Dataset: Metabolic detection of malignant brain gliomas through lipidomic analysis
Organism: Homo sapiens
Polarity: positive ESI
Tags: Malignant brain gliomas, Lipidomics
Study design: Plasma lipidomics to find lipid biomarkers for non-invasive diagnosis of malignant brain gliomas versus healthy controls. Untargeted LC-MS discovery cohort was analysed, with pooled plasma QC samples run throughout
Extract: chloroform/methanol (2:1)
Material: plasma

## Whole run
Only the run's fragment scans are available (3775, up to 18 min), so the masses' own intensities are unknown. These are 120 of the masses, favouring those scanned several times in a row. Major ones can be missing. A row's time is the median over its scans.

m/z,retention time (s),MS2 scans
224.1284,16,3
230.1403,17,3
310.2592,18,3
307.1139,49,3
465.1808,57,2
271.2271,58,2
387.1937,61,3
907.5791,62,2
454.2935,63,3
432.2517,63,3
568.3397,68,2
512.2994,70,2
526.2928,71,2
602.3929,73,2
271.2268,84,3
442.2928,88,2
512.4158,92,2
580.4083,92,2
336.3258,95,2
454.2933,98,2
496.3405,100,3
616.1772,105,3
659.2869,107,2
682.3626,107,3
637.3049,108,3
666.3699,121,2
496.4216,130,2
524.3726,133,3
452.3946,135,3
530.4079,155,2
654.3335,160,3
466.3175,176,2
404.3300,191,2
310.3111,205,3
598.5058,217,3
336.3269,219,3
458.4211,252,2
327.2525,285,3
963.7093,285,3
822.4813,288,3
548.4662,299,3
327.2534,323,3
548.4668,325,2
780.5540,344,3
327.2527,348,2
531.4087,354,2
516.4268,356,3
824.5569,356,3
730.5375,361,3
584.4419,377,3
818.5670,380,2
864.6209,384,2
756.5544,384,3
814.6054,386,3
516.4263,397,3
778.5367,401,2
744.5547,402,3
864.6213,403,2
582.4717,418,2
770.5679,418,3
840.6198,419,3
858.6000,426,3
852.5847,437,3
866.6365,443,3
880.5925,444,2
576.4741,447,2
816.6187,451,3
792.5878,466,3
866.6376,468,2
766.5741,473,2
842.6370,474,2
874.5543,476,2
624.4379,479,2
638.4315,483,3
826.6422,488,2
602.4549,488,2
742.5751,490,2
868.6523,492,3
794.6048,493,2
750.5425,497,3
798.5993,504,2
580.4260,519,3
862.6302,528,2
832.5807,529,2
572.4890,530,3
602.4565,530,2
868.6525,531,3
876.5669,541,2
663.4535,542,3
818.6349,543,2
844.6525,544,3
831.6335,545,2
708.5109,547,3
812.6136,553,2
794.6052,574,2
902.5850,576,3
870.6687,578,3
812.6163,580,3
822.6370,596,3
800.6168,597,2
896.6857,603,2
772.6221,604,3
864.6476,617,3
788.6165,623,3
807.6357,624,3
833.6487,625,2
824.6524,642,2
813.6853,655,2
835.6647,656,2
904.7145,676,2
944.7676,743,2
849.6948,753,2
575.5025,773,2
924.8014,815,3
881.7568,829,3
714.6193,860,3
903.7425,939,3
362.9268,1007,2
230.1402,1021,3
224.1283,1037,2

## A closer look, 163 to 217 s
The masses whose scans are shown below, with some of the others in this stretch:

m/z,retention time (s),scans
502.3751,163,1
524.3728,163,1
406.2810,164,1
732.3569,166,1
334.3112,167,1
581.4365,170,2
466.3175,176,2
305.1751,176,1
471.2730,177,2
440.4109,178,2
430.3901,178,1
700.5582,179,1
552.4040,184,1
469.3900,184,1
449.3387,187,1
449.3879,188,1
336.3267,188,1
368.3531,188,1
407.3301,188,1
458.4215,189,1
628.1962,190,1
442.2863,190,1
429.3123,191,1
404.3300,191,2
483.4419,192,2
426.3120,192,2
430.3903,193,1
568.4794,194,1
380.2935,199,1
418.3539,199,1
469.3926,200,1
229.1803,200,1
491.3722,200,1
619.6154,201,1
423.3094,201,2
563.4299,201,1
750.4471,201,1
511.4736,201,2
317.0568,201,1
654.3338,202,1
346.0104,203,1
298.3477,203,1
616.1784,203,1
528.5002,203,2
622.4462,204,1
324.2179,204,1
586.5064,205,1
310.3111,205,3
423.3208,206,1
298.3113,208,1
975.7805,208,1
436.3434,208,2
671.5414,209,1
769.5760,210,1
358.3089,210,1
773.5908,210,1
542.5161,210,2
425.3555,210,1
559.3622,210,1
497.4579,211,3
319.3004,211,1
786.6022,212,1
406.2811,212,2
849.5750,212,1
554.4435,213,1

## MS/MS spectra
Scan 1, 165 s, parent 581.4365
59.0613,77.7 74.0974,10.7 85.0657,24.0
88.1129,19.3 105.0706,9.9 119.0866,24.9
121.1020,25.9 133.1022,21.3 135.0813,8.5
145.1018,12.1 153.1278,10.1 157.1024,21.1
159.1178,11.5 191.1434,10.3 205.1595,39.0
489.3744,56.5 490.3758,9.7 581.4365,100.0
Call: Ion formula probably C41H57O2+. A better scan would help confirm this. Confidence 0.68.
Peak assignments: 85.0657 = C5H9O+; 105.0706 = C8H9+; 119.0866 = C9H11+; 121.1020 = C9H13+; 133.1022 = C10H13+; 135.0813 = C9H11O+; 145.1018 = C11H13+; 153.1278 = C10H17O+; 157.1024 = C12H13+; 159.1178 = C12H15+; 191.1434 = C13H19O+; 205.1595 = C14H21O+; 489.3744 = C34H49O2+; 581.4365 = precursor

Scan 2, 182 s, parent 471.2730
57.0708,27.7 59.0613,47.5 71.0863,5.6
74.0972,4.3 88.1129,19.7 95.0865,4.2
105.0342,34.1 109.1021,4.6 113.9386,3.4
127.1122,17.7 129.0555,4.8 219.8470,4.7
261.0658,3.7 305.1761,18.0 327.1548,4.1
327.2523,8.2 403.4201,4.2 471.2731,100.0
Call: C26H40NaO6+; most likely C26H40O6 as [M+Na]+. No structure assigned. Confidence 0.98. Class: Benzene and substituted derivatives.
Peak assignments: 57.0708 = C4H9+; 71.0863 = C5H11+; 95.0865 = C7H11+; 105.0342 = C7H5O+; 109.1021 = C8H13+; 127.1122 = C8H15O+; 129.0555 = C6H9O3+; 305.1761 = C18H25O4+; 471.2731 = precursor
Structure candidates for C26H40O6 [M+Na]+, most likely first: 2,3-di(octanoyloxy)propyl benzoate, CCCCCCCC(=O)OCC(COC(=O)c1ccccc1)OC(=O)CCCCCCC (0.44); CCCCCCCC(=O)OCC(COC(=O)CCCCCCC)OC(=O)c1ccccc1 (in silico) (0.05); 2,3-bis(2-ethylhexanoyloxy)propyl benzoate, CCCCC(CC)C(=O)OCC(COC(=O)c1ccccc1)OC(=O)C(CC)CCCC (0.03); something else (0.48)

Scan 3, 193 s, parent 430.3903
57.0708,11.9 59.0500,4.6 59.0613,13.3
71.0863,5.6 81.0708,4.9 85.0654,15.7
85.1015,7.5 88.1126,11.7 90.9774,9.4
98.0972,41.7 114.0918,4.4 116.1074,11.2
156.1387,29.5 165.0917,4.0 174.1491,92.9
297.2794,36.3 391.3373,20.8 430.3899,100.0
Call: C25H52NO4+; most likely C25H51NO4 as [M+H]+. No structure assigned. Confidence 0.96. Class: Fatty Acyls.
Peak assignments: 57.0708 = C4H9+; 59.0500 = C3H7O+; 71.0863 = C5H11+; 81.0708 = C6H9+; 85.0654 = C5H9O+; 85.1015 = C6H13+; 88.1126 = C5H14N+; 98.0972 = C6H12N+; 114.0918 = C6H12NO+; 116.1074 = C6H14NO+; 156.1387 = C9H18NO+; 165.0917 = C10H13O2+; 174.1491 = C9H20NO2+; 297.2794 = C19H37O2+; 430.3899 = precursor
Structure candidates for C25H51NO4 [M+H]+, most likely first: CCCCCCCCCCCCCCCC(=O)OC(C)CN(CC(C)O)CC(C)O (in silico) (0.19); something else (0.81)

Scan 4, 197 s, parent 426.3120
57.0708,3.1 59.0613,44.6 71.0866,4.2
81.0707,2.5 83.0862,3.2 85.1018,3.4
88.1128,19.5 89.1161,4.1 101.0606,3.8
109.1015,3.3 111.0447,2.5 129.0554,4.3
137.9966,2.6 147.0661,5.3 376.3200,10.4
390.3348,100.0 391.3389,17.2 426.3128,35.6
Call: By mass alone: 88.1128 C5H14N+, 59.0613 C2H7N2+. Formula: undetermined. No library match.

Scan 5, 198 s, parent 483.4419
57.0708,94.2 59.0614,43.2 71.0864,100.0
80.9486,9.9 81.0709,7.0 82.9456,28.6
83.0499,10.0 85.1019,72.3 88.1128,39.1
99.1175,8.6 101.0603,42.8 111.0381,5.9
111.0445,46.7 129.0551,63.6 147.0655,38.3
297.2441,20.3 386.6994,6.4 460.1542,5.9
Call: C30H59O4+; most likely C30H58O4 as [M+H]+. No structure assigned. Confidence 0.97. Class: Fatty Acyls.
Peak assignments: 57.0708 = C4H9+; 71.0864 = C5H11+; 81.0709 = C6H9+; 83.0499 = C5H7O+; 85.1019 = C6H13+; 99.1175 = C7H15+; 101.0603 = C5H9O2+; 111.0445 = C6H7O2+; 129.0551 = C6H9O3+; 147.0655 = C6H11O4+; 297.2441 = C18H33O3+
Structure candidates for C30H58O4 [M+H]+, most likely first: bis(10-methylundecyl) hexanedioate, CC(C)CCCCCCCCCOC(=O)CCCCC(=O)OCCCCCCCCCC(C)C (0.24); didodecyl hexanedioate, CCCCCCCCCCCCOC(=O)CCCCC(=O)OCCCCCCCCCCCC (0.09); bis(2-ethyldecyl) hexanedioate, CCCCCCCCC(CC)COC(=O)CCCCC(=O)OCC(CC)CCCCCCCC (0.05); bis(2-butyloctyl) hexanedioate, CCCCCCC(CCCC)COC(=O)CCCCC(=O)OCC(CCCC)CCCCCC (0.04); something else (0.58)

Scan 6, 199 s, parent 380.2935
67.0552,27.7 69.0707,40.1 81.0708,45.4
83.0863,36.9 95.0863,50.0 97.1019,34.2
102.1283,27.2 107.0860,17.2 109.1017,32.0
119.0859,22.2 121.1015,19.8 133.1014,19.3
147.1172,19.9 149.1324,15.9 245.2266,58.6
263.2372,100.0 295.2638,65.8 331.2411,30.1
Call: Formula candidates: C19H43NO4P+ 0.56. If right, neutral C19H42NO4P, [M+H]+. Assuming C19H43NO4P+: fragment formulas: 331.2411 C18H36O3P+, 263.2372 C18H31O+, 245.2266 C18H29+, 149.1324 C11H17+, 147.1172 C11H15+, 133.1014 C10H13+, 121.1015 C9H13+, 119.0859 C9H11+, 109.1017 C8H13+, 107.0860 C8H11+, 102.1283 C6H16N+, 97.1019 C7H13+, 95.0863 C7H11+, 83.0863 C6H11+, 81.0708 C6H9+, 69.0707 C5H9+, 67.0552 C5H7+. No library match.

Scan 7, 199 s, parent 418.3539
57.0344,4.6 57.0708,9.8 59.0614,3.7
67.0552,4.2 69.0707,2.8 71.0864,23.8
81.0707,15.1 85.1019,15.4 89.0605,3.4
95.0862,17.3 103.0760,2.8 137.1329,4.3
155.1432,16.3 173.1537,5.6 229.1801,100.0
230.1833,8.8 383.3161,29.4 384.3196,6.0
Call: Ion formula probably C23H48NO5+.
Peak assignments: 57.0344 = C3H5O+; 57.0708 = C4H9+; 67.0552 = C5H7+; 71.0864 = C5H11+; 81.0707 = C6H9+; 85.1019 = C6H13+; 95.0862 = C7H11+; 137.1329 = C10H17+; 155.1432 = C10H19O+; 173.1537 = C10H21O2+; 229.1801 = C13H25O3+; 383.3161 = C23H43O4+

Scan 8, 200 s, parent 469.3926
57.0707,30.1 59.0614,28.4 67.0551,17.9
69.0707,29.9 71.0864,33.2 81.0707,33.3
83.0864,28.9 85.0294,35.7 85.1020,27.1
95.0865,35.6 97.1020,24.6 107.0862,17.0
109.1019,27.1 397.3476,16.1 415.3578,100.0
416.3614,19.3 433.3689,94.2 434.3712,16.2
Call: By mass alone: 109.1019 C8H13+, 107.0862 C8H11+, 97.1020 C7H13+, 95.0865 C7H11+, 85.1020 C6H13+, 85.0294 C4H5O2+, 83.0864 C6H11+, 81.0707 C6H9+, 71.0864 C5H11+, 69.0707 C5H9+, 67.0551 C5H7+, 59.0614 C2H7N2+, 57.0707 C4H9+. Formula: undetermined. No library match.

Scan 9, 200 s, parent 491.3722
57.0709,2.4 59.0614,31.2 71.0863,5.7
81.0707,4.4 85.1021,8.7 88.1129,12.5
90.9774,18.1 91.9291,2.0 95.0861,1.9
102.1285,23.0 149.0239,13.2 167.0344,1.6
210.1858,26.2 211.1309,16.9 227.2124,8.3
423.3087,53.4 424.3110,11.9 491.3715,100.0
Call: By mass alone: 102.1285 C6H16N+, 88.1129 C5H14N+, 85.1021 C6H13+, 81.0707 C6H9+, 71.0863 C5H11+, 59.0614 C2H7N2+. Formula: undetermined. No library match.

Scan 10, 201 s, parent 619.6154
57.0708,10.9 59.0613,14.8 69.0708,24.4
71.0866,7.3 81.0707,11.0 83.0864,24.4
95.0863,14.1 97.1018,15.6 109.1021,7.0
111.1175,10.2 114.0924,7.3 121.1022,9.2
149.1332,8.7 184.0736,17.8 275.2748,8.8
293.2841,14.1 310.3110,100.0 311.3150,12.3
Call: Ion formula probably C40H79N2O2+. Confidence 0.80. Class: Fatty Acyls.
Peak assignments: 57.0708 = C4H9+; 59.0613 = C2H7N2+; 69.0708 = C5H9+; 71.0866 = C5H11+; 81.0707 = C6H9+; 83.0864 = C6H11+; 95.0863 = C7H11+; 97.1018 = C7H13+; 109.1021 = C8H13+; 111.1175 = C8H15+; 114.0924 = C6H12NO+; 121.1022 = C9H13+; 149.1332 = C11H17+; 275.2748 = C20H35+; 293.2841 = C20H37O+; 310.3110 = C20H40NO+

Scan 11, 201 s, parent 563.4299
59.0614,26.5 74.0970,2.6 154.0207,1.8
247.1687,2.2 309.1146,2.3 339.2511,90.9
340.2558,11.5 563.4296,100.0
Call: C32H60NaO6+; most likely C32H60O6 as [M+Na]+. No structure assigned. Another ion of the same compound would help confirm this. Confidence 0.77.
Peak assignments: 339.2511 = C18H36NaO4+; 563.4296 = precursor

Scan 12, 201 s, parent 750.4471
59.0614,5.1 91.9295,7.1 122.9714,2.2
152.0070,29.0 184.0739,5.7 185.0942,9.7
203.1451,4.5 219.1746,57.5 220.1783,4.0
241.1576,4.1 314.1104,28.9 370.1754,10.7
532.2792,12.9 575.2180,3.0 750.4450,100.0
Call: [M+Na]+ of C44H61N3O6; best candidate, uncertain: CC(C)(C)c1cc(Cn2c(=O)n(Cc3cc(C(C)(C)C)c(O)c(C(C)(C)C)c3)c(=O)n(Cc3cc(C(C)(C)C)c(O)c(C(C)(C)C)c3)c2=O)ccc1O. Confidence 0.62.
Peak assignments: 59.0614 = C2H7N2+; 152.0070 = C3H3N3NaO3+; 185.0942 = C11H14NaO+; 203.1451 = C14H19O+; 219.1746 = C15H23O+; 241.1576 = C15H22NaO+; 314.1104 = C25H14+•; 370.1754 = C18H25N3NaO4+; 532.2792 = C29H39N3NaO5+; 750.4450 = precursor
Structure candidates for C44H61N3O6 [M+Na]+, most likely first: CC(C)(C)c1cc(Cn2c(=O)n(Cc3cc(C(C)(C)C)c(O)c(C(C)(C)C)c3)c(=O)n(Cc3cc(C(C)(C)C)c(O)c(C(C)(C)C)c3)c2=O)ccc1O (0.62); something else (0.38)

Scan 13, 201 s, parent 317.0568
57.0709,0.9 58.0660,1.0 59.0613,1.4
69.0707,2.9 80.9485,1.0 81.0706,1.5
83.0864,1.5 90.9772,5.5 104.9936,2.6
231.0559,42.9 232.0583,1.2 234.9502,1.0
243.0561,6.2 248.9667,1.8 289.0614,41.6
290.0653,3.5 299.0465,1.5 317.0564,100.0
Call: Mass differences fit C2H2O3 to 243.0561, C3H2O3 to 231.0559. By mass alone: 69.0707 C5H9+. Formula candidates: C13H14N2NaO4S+ 0.16. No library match.

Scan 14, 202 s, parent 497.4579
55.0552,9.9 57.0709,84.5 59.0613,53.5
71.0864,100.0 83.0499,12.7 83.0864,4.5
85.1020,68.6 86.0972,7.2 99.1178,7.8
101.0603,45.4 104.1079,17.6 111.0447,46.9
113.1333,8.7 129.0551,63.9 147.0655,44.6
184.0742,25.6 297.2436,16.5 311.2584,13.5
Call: The ion is C31H61O4+. Confidence 0.99. Class: Fatty Acyls.
Peak assignments: 55.0552 = C4H7+; 57.0709 = C4H9+; 71.0864 = C5H11+; 83.0499 = C5H7O+; 83.0864 = C6H11+; 85.1020 = C6H13+; 99.1178 = C7H15+; 101.0603 = C5H9O2+; 111.0447 = C6H7O2+; 113.1333 = C8H17+; 129.0551 = C6H9O3+; 147.0655 = C6H11O4+; 297.2436 = C18H33O3+; 311.2584 = C19H35O3+

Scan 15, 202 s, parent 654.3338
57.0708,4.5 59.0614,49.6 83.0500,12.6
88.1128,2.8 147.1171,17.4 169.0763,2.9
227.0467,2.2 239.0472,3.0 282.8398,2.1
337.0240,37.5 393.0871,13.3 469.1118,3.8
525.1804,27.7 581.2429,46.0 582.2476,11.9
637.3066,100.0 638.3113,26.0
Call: [M+NH4]+ of C33H50O8P2; best candidate, uncertain: CC(C)(C)c1ccc(OP2(=O)OCC3(CO2)COP(=O)(Oc2ccc(C(C)(C)C)cc2C(C)(C)C)OC3)c(C(C)(C)C)c1. Confidence 0.57.
Peak assignments: 57.0708 = C4H9+; 83.0500 = C5H7O+; 147.1171 = C11H15+; 337.0240 = C11H15O8P2+; 393.0871 = C15H23O8P2+; 525.1804 = C25H35O8P2+; 581.2429 = C29H43O8P2+; 637.3066 = C33H51O8P2+
Structure candidates for C33H50O8P2 [M+NH4]+, most likely first: CC(C)(C)c1ccc(OP2(=O)OCC3(CO2)COP(=O)(Oc2ccc(C(C)(C)C)cc2C(C)(C)C)OC3)c(C(C)(C)C)c1 (0.57); something else (0.43)

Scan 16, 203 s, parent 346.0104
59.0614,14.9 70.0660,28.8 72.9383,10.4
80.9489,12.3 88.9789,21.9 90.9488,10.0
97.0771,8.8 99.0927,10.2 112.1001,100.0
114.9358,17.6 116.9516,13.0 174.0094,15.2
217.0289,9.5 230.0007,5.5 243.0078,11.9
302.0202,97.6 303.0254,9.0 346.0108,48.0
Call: Reads as iron adduct ion (FeC10H14N2O8+). Confidence 0.56.

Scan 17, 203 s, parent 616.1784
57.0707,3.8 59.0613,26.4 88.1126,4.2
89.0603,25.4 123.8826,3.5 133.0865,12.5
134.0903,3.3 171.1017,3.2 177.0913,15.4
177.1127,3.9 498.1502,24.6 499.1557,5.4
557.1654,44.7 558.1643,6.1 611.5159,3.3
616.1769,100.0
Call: By mass alone: 89.0603 C4H9O2+, 88.1126 C5H14N+, 59.0613 C2H7N2+, 57.0707 C4H9+. Often a marker: 89.0603 (polyethylene glycol unit); isomers are possible. Formula: undetermined. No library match.

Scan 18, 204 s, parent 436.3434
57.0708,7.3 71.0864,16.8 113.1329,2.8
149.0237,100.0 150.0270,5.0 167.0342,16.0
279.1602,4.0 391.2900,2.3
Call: C26H46NO4+; most likely C26H42O4 as [M+NH4]+. No structure assigned. Confidence 0.93. Class: Benzene and substituted derivatives.
Peak assignments: 57.0708 = C4H9+; 71.0864 = C5H11+; 149.0237 = C8H5O3+; 167.0342 = C8H7O4+; 279.1602 = C16H23O4+
Structure candidates for C26H42O4 [M+NH4]+, most likely first: Dinonyl phthalate, CCCCCCCCCOC(=O)c1ccccc1C(=O)OCCCCCCCCC (0.11); Octyl decyl phthalate, CCCCCCCCCCOC(=O)c1ccccc1C(=O)OCCCCCCCC (0.05); 1-O-heptyl 2-O-undecyl benzene-1,2-dicarboxylate, CCCCCCCCCCCOC(=O)c1ccccc1C(=O)OCCCCCCC (0.04); bis(2-ethylheptyl) benzene-1,2-dicarboxylate, CCCCCC(CC)COC(=O)c1ccccc1C(=O)OCC(CC)CCCCC (0.03); something else (0.77)

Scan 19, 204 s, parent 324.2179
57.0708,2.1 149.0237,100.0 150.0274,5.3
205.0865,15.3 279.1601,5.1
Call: Tentatively 2-O-(3-methylbutyl) 1-O-pentyl benzene-1,2-dicarboxylate, CCCCCOC(=O)c1ccccc1C(=O)OCCC(C)C or a related isomer (C18H26O4, [M+NH4]+). Confidence 0.51. Class: Benzene and substituted derivatives.
Peak assignments: 149.0237 = C8H5O3+; 279.1601 = C16H23O4+

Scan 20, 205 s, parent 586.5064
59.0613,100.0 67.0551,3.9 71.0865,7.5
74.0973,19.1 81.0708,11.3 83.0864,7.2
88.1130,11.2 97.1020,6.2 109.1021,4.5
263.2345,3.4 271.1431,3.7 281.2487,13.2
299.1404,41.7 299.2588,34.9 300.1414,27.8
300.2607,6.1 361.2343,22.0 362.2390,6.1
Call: By mass alone: 97.1020 C7H13+, 88.1130 C5H14N+, 83.0864 C6H11+, 81.0708 C6H9+, 74.0973 C4H12N+, 71.0865 C5H11+, 59.0613 C2H7N2+. Formula: undetermined. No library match.

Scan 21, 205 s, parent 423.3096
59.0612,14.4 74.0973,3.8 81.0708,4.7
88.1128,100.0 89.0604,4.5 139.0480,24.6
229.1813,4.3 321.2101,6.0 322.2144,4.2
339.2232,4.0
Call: By mass alone: 88.1128 C5H14N+, 59.0612 C2H7N2+. Formula: undetermined. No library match.

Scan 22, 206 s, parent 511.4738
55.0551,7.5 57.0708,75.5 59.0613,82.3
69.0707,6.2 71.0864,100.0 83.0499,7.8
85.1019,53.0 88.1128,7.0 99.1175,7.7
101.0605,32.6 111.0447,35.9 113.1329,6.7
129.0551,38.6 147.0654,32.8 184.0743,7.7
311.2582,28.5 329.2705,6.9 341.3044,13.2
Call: The ion is C32H63O4+. Confidence 0.98. Class: Fatty Acyls.
Peak assignments: 55.0551 = C4H7+; 57.0708 = C4H9+; 69.0707 = C5H9+; 71.0864 = C5H11+; 83.0499 = C5H7O+; 85.1019 = C6H13+; 99.1175 = C7H15+; 101.0605 = C5H9O2+; 111.0447 = C6H7O2+; 113.1329 = C8H17+; 129.0551 = C6H9O3+; 147.0654 = C6H11O4+; 311.2582 = C19H35O3+; 329.2705 = C19H37O4+; 341.3044 = C21H41O3+

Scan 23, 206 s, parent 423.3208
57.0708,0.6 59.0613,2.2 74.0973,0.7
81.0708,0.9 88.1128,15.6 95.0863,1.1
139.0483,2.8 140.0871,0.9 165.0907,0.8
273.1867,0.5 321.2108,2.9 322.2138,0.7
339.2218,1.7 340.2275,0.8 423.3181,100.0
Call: By mass alone: 95.0863 C7H11+, 88.1128 C5H14N+, 81.0708 C6H9+, 59.0613 C2H7N2+. Formula candidates: C24H43N2O4+ 0.20. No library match.

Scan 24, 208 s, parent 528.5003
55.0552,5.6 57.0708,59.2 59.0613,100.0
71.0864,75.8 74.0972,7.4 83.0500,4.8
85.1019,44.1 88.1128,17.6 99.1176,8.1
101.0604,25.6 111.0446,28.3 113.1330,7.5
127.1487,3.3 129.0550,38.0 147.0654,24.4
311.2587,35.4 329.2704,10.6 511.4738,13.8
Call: C32H66NO4+; most likely C32H62O4 as [M+NH4]+. No structure assigned. Confidence 0.90. Class: Fatty Acyls.
Peak assignments: 55.0552 = C4H7+; 57.0708 = C4H9+; 71.0864 = C5H11+; 83.0500 = C5H7O+; 85.1019 = C6H13+; 99.1176 = C7H15+; 101.0604 = C5H9O2+; 111.0446 = C6H7O2+; 113.1330 = C8H17+; 129.0550 = C6H9O3+; 147.0654 = C6H11O4+; 329.2704 = C19H37O4+; 511.4738 = C32H63O4+
Structure candidates for C32H62O4 [M+NH4]+, most likely first: bis(11-methyldodecyl) hexanedioate, CC(C)CCCCCCCCCCOC(=O)CCCCC(=O)OCCCCCCCCCCC(C)C (0.16); ditridecyl hexanedioate, CCCCCCCCCCCCCOC(=O)CCCCC(=O)OCCCCCCCCCCCCC (0.12); something else (0.72)

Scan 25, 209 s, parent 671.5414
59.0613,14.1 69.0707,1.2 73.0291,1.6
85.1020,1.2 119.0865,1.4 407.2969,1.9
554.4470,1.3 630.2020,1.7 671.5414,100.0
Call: By mass alone: 119.0865 C9H11+, 85.1020 C6H13+, 73.0291 C3H5O2+, 69.0707 C5H9+, 59.0613 C2H7N2+. Formula: undetermined. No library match.

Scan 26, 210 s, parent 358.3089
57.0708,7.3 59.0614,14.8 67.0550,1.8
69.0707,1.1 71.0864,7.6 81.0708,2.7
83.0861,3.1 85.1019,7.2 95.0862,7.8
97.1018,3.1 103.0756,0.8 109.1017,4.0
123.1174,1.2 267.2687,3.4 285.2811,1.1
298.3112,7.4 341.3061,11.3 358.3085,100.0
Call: The ion is C22H41NNaO+. Another ion of the same compound would help confirm this. Confidence 0.97.
Peak assignments: 57.0708 = C4H9+; 67.0550 = C5H7+; 69.0707 = C5H9+; 71.0864 = C5H11+; 81.0708 = C6H9+; 83.0861 = C6H11+; 85.1019 = C6H13+; 95.0862 = C7H11+; 97.1018 = C7H13+; 109.1017 = C8H13+; 123.1174 = C9H15+; 267.2687 = C18H35O+; 298.3112 = C19H40NO+; 358.3085 = precursor

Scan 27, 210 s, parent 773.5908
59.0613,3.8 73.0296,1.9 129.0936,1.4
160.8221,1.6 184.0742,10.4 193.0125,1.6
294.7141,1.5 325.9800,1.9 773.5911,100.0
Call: By mass alone: 73.0296 C3H5O2+, 59.0613 C2H7N2+. Formula: undetermined. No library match.

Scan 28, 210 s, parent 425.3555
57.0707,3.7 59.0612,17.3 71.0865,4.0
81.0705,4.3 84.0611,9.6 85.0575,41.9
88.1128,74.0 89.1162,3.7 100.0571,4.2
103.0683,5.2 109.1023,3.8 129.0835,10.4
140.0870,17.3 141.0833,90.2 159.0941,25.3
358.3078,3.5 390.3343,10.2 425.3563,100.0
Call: By mass alone: 88.1128 C5H14N+, 59.0612 C2H7N2+. Formula: undetermined. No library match.

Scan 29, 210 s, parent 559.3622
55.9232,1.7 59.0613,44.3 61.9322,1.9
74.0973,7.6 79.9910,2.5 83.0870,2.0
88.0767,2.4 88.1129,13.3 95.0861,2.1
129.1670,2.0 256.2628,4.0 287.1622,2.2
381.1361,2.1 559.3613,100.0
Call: By mass alone: 88.1129 C5H14N+, 88.0767 C4H10NO+, 74.0973 C4H12N+, 59.0613 C2H7N2+. Formula: undetermined. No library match.

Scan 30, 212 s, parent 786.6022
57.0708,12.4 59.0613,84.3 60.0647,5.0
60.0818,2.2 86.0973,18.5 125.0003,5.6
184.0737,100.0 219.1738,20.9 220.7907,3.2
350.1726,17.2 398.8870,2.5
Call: Lipid: PC 36:2 (C44H84NO8P, [M+H]+).
Peak assignments: 57.0708 = C4H9+; 86.0973 = C5H12N+; 125.0003 = C2H6O4P+; 184.0737 = C5H15NO4P+; 350.1726 = C15H29NO6P+

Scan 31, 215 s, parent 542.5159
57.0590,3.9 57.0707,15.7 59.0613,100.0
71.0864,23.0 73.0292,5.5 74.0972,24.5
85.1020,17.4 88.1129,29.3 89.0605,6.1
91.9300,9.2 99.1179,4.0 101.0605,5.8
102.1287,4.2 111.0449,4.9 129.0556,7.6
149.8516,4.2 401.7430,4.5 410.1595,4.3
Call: By mass alone: 129.0556 C6H9O3+, 101.0605 C5H9O2+, 89.0605 C4H9O2+, 88.1129 C5H14N+, 85.1020 C6H13+, 74.0972 C4H12N+, 73.0292 C3H5O2+, 71.0864 C5H11+, 59.0613 C2H7N2+, 57.0707 C4H9+. Formula: undetermined. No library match.

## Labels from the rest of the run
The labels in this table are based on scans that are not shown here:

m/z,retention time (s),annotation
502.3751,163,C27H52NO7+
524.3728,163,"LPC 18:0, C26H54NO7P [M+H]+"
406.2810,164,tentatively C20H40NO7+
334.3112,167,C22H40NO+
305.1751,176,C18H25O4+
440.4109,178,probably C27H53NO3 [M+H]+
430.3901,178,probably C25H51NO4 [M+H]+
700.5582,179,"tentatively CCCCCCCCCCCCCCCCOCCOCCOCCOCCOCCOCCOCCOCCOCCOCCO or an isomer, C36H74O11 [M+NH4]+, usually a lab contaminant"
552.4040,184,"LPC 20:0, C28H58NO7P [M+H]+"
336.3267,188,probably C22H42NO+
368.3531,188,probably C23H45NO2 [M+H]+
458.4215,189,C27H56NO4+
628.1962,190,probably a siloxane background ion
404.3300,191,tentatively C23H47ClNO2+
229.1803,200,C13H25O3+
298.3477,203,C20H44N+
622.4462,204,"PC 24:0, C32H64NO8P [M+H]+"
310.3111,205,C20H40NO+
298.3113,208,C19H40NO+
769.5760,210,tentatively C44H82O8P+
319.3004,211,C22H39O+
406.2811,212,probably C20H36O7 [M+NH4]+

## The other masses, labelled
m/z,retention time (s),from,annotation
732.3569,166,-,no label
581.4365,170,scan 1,tentatively C41H57O2+
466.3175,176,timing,probably [M+NH4]+ of the molecule that gives 471.2730 (C26H40O6)
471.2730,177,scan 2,probably C26H40O6 [M+Na]+
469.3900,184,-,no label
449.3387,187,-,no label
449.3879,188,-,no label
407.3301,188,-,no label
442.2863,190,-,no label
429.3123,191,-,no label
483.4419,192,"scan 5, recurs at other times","probably C30H58O4 [M+H]+ (perhaps background, or a peak's tail)"
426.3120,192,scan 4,no label
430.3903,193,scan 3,probably C25H51NO4 [M+H]+
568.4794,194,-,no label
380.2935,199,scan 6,no label
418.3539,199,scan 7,tentatively C23H48NO5+
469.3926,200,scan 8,no label
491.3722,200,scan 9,no label
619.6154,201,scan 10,tentatively C40H79N2O2+
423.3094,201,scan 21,no label
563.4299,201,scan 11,probably C32H60O6 [M+Na]+
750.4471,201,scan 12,"tentatively CC(C)(C)c1cc(Cn2c(=O)n(Cc3cc(C(C)(C)C)c(O)c(C(C)(C)C)c3)c(=O)n(Cc3cc(C(C)(C)C)c(O)c(C(C)(C)C)c3)c2=O)ccc1O, C44H61N3O6 [M+Na]+, usually a lab contaminant"
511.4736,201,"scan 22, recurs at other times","C32H63O4+ (perhaps background, or a peak's tail)"
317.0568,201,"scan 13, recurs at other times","no label (perhaps background, or a peak's tail)"
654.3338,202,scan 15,"tentatively CC(C)(C)c1ccc(OP2(=O)OCC3(CO2)COP(=O)(Oc2ccc(C(C)(C)C)cc2C(C)(C)C)OC3)c(C(C)(C)C)c1, C33H50O8P2 [M+NH4]+, usually a lab contaminant"
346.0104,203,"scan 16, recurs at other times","probably an iron adduct ion (perhaps background, or a peak's tail)"
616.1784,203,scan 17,no label
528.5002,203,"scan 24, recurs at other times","probably C32H62O4 [M+NH4]+ (perhaps background, or a peak's tail)"
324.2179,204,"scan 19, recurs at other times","tentatively 2-O-(3-methylbutyl) 1-O-pentyl benzene-1,2-dicarboxylate or an isomer, C18H26O4 [M+NH4]+, usually a lab contaminant (perhaps background, or a peak's tail)"
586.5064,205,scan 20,no label
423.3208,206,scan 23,no label
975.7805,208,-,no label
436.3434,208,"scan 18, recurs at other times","probably C26H42O4 [M+NH4]+ (perhaps background, or a peak's tail)"
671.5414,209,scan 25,no label
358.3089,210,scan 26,probably C22H41NNaO+
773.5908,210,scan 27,no label
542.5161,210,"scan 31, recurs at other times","no label (perhaps background, or a peak's tail)"
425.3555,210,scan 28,no label
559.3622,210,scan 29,no label
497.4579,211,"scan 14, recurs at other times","C31H61O4+ (perhaps background, or a peak's tail)"
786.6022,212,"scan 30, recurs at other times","PC 36:2, C44H84NO8P [M+H]+ (perhaps background, or a peak's tail)"
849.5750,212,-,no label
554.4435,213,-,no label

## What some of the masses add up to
- At 177 s, 2 masses probably come from one molecule, C26H40O6: 471.2730 [M+Na]+ and 466.3175 [M+NH4]+.